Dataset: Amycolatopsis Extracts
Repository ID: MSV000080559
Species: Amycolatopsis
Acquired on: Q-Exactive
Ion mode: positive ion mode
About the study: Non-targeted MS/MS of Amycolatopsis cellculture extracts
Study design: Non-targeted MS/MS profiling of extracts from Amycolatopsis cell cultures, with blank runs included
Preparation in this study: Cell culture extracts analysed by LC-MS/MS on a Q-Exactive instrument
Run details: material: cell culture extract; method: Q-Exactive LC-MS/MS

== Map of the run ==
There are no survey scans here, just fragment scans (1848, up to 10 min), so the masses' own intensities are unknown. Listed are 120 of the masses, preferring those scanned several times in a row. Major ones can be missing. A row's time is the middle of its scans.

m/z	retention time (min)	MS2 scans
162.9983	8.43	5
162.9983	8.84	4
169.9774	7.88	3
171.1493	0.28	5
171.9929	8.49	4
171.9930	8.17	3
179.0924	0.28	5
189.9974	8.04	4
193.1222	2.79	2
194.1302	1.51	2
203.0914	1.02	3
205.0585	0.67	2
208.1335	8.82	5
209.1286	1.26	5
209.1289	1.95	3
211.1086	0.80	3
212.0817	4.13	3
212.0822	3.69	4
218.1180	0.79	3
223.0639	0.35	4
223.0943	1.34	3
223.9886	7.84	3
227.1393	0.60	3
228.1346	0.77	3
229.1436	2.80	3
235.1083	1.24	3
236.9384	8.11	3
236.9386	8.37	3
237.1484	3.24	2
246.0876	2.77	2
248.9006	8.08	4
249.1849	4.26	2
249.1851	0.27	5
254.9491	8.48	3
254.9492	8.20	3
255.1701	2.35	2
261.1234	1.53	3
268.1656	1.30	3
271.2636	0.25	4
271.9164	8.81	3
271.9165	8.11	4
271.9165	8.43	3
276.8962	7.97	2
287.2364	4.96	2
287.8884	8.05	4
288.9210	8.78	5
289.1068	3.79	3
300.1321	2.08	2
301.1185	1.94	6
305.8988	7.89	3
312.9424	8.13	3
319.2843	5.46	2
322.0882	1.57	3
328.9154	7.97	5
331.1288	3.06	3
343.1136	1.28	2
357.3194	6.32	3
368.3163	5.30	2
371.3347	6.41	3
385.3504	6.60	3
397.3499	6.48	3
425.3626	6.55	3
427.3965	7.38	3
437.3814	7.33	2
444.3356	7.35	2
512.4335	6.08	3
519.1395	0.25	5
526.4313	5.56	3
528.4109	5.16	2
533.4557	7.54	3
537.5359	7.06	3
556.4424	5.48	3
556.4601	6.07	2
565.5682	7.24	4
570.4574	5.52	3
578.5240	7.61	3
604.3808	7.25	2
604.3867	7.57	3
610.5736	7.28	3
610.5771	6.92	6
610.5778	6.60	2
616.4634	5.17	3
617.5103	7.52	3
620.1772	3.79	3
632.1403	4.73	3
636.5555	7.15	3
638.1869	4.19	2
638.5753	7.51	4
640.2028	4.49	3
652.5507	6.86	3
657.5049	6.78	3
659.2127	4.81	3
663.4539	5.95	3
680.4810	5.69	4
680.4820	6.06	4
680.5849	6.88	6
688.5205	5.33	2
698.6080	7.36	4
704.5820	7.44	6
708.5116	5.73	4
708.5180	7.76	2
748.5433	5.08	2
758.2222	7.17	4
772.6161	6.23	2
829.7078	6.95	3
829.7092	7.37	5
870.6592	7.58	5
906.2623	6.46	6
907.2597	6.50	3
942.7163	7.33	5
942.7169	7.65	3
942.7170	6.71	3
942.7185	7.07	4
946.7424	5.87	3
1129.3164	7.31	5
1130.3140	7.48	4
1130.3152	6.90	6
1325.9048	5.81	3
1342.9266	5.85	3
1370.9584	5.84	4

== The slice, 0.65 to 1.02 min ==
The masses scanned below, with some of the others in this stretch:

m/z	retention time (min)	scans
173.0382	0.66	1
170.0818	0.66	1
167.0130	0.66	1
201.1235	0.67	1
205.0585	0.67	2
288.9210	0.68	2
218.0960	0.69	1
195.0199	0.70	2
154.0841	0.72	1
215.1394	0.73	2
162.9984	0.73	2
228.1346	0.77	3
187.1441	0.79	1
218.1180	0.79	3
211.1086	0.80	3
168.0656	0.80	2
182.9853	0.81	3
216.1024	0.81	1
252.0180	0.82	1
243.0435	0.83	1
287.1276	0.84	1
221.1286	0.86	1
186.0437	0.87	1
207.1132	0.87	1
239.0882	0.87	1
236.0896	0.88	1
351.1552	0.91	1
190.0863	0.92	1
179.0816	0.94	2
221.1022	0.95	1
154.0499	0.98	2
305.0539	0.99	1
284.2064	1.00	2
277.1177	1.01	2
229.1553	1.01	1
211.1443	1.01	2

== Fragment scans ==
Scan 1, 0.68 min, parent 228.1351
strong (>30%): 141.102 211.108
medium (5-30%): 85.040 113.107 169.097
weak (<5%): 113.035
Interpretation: Likely formula C10H17N3O3 ([M+H]+, ion C10H18N3O3+). Confidence 0.90. Likely class: Carboxylic acids and derivatives.
Fragment ions:
- 85.040 C3H5N2O+
- 113.035 C4H5N2O2+
- 113.107 C6H13N2+
- 141.102 C7H13N2O+ (C3H5NO2 lost)
- 169.097 C8H13N2O2+ (C2H5NO lost)
- 211.108 C10H15N2O3+ (NH3 lost)
Possible structures for C10H17N3O3 [M+H]+ (probability):
- 39% Cordycedipeptide A, CCC(C)C1NC(=O)C(CC(N)=O)NC1=O
- 20% CC(C)CC1NC(=O)C(CC(N)=O)NC1=O
- 41% other

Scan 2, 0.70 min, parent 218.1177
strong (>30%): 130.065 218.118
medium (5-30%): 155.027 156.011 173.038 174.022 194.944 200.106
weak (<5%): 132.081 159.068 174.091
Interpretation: Tentative composition C13H16NO2+.

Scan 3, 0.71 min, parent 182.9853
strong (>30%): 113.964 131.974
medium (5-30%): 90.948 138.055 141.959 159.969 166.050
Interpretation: Likely inorganic or metal-containing ion. Confidence 0.80.

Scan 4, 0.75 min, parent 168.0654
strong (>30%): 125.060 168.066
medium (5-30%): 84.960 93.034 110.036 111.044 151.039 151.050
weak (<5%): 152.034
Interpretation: Ion formula C8H10NO3+; adduct and structure open. Confidence 1.00. Likely class: Phenols.
Fragment ions:
- 93.034 C6H5O+ (C2H5NO2 lost)
- 110.036 C6H6O2+•
- 111.044 C6H7O2+ (C2H3NO lost)
- 125.060 C7H9O2+ (HNCO lost)
- 151.039 C8H7O3+ (NH3 lost)
- 152.034 C7H6NO3+ (CH4 lost)
- 168.066 C8H10NO3+ (precursor)

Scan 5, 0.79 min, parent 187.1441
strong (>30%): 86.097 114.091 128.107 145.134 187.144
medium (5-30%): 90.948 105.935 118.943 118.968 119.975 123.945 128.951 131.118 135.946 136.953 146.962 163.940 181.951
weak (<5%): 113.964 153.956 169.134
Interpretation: [M+H]+ of C9H18N2O2: N-(5-acetamidopentyl)acetamide, CC(=O)NCCCCCNC(C)=O, or an isomer much like it. Confidence 0.92.
Fragment ions:
- 86.097 C5H12N+
- 114.091 C6H12NO+ (C3H7NO lost)
- 128.107 C7H14NO+ (C2H5NO lost)
- 131.118 C6H15N2O+ (C3H4O lost)
- 145.134 C7H17N2O+ (C2H2O lost)
- 169.134 C9H17N2O+ (H2O lost)
- 187.144 C9H19N2O2+ (precursor)
Possible structures for C9H18N2O2 [M+H]+ (probability):
- 46% N-(5-acetamidopentyl)acetamide, CC(=O)NCCCCCNC(C)=O
- 54% other

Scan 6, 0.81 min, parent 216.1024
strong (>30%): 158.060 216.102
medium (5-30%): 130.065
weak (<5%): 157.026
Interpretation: Likely formula C13H13NO2 ([M+H]+, ion C13H14NO2+). Confidence 0.98.
Fragment ions:
- 130.065 C9H8N+ (C4H6O2 lost)
- 158.060 C10H8NO+ (C3H6O lost)
- 216.102 C13H14NO2+ (precursor)

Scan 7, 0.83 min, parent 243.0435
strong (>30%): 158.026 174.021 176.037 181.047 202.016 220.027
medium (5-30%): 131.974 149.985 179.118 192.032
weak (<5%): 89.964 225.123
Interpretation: Likely iron adduct ion: FeC8H15N2O3+. Confidence 0.79.

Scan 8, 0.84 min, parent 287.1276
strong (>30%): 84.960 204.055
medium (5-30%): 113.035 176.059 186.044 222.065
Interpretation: Likely calcium adduct ion: CaC11H23N2O4+. Confidence 0.62.

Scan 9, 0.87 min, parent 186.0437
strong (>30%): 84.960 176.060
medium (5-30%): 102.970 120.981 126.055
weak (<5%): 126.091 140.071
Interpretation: Likely calcium adduct ion: CaC6H12NO3+. Confidence 0.54.

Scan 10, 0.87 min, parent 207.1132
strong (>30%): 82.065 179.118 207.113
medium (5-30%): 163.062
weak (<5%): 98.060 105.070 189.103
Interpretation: Ion formula C11H15N2O2+; adduct and structure open. Confidence 0.99.
Fragment ions:
- 82.065 C5H8N+
- 98.060 C5H8NO+
- 105.070 C8H9+
- 163.062 C9H9NO2+•
- 179.118 C10H15N2O+ (CO lost)
- 189.103 C11H13N2O+ (H2O lost)
- 207.113 C11H15N2O2+ (precursor)

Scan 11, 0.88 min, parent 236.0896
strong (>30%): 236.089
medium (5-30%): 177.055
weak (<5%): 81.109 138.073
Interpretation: Tentative composition C10H15NNaO4+. Confidence 0.54.
Fragment ions:
- 177.055 C10H9O3+
- 236.089 C10H15NNaO4+ (precursor)

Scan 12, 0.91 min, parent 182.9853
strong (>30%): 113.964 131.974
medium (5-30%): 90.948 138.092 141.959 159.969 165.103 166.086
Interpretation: Likely inorganic or metal-containing ion. Confidence 0.80.

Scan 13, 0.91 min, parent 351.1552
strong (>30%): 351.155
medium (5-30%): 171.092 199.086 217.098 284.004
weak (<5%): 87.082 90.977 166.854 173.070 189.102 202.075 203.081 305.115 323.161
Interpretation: Tentative composition C17H23N2O6+. Confidence 0.68.
Fragment ions:
- 171.092 C11H11N2+
- 173.070 C10H9N2O+
- 189.102 C11H13N2O+
- 199.086 C12H11N2O+
- 202.075 C11H10N2O2+•
- 203.081 C11H11N2O2+
- 217.098 C12H13N2O2+
- 305.115 C15H17N2O5+ (C2H6O lost)
- 323.161 C16H23N2O5+ (CO lost)
- 351.155 C17H23N2O6+ (precursor)
Possible structures for C17H22N2O6 [M+H]+ (probability):
- 15% CC(C)(CO)OC(=O)N1CCN(c2ccc(C(=O)O)c(C=O)c2)CC1 (in silico)
- 85% other

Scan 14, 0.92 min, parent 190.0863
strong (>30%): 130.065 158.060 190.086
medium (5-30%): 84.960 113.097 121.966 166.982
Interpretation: Likely formula C11H11NO2 ([M+H]+, ion C11H12NO2+). Confidence 0.92.
Fragment ions:
- 130.065 C9H8N+ (C2H4O2 lost)
- 158.060 C10H8NO+ (CH4O lost)
- 190.086 C11H12NO2+ (precursor)
Possible structures for C11H11NO2 [M+H]+ (probability):
- 29% Indole-3-propionic acid, O=C(O)CCc1c[nH]c2ccccc12
- 71% other

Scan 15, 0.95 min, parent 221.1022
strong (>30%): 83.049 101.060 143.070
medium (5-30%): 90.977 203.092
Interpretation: Likely formula C9H16O6 ([M+H]+, ion C9H17O6+). Confidence 0.99.
Fragment ions:
- 83.049 C5H7O+
- 101.060 C5H9O2+
- 143.070 C7H11O3+ (C2H6O3 lost)
- 203.092 C9H15O5+ (H2O lost)

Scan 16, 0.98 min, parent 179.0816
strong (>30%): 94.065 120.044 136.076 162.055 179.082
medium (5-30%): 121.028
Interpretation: Ion formula C9H11N2O2+; adduct and structure open. Confidence 1.00. Likely class: Benzene and substituted derivatives.
Fragment ions:
- 94.065 C6H8N+ (C3H3NO2 lost)
- 120.044 C7H6NO+ (C2H5NO lost)
- 121.028 C7H5O2+ (C2H6N2 lost)
- 136.076 C8H10NO+ (HNCO lost)
- 162.055 C9H8NO2+ (NH3 lost)
- 179.082 C9H11N2O2+ (precursor)

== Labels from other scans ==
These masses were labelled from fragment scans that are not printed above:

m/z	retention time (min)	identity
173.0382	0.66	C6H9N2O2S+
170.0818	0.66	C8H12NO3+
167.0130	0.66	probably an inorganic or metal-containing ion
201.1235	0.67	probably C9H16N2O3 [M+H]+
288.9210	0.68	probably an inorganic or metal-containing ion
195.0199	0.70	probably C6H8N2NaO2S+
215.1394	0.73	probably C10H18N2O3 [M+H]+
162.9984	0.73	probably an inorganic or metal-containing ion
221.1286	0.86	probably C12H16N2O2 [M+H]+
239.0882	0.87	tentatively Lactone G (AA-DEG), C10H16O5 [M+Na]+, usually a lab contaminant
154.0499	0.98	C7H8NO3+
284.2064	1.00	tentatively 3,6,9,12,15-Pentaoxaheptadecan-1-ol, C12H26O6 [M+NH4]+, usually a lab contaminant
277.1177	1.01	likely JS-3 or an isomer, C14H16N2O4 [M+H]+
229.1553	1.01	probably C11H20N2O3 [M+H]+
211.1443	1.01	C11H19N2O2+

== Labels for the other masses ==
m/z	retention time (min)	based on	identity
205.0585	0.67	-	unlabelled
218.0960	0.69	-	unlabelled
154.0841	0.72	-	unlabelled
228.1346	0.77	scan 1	probably C10H17N3O3 [M+H]+
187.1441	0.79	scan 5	N-(5-acetamidopentyl)acetamide or an isomer, C9H18N2O2 [M+H]+
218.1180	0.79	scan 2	tentatively C13H16NO2+
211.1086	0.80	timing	probably [M+H-NH3]+ of the molecule that gives 228.1346 (C10H17N3O3)
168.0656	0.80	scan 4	C8H10NO3+
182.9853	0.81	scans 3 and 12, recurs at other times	probably an inorganic or metal-containing ion (perhaps background, or a peak's tail)
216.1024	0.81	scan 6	probably C13H13NO2 [M+H]+
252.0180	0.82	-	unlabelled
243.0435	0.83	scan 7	probably an iron adduct ion
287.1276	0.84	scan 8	probably a calcium adduct ion
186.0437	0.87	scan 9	probably a calcium adduct ion
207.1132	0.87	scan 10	C11H15N2O2+
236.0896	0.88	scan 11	tentatively C10H15NNaO4+
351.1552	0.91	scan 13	tentatively C17H23N2O6+
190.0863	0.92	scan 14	probably C11H11NO2 [M+H]+
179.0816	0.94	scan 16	C9H11N2O2+
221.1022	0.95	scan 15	probably C9H16O6 [M+H]+
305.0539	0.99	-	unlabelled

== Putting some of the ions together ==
- At 0.77 min, 2 masses probably come from one molecule, C10H17N3O3: 228.1346 [M+H]+ and 211.1086 [M+H-NH3]+.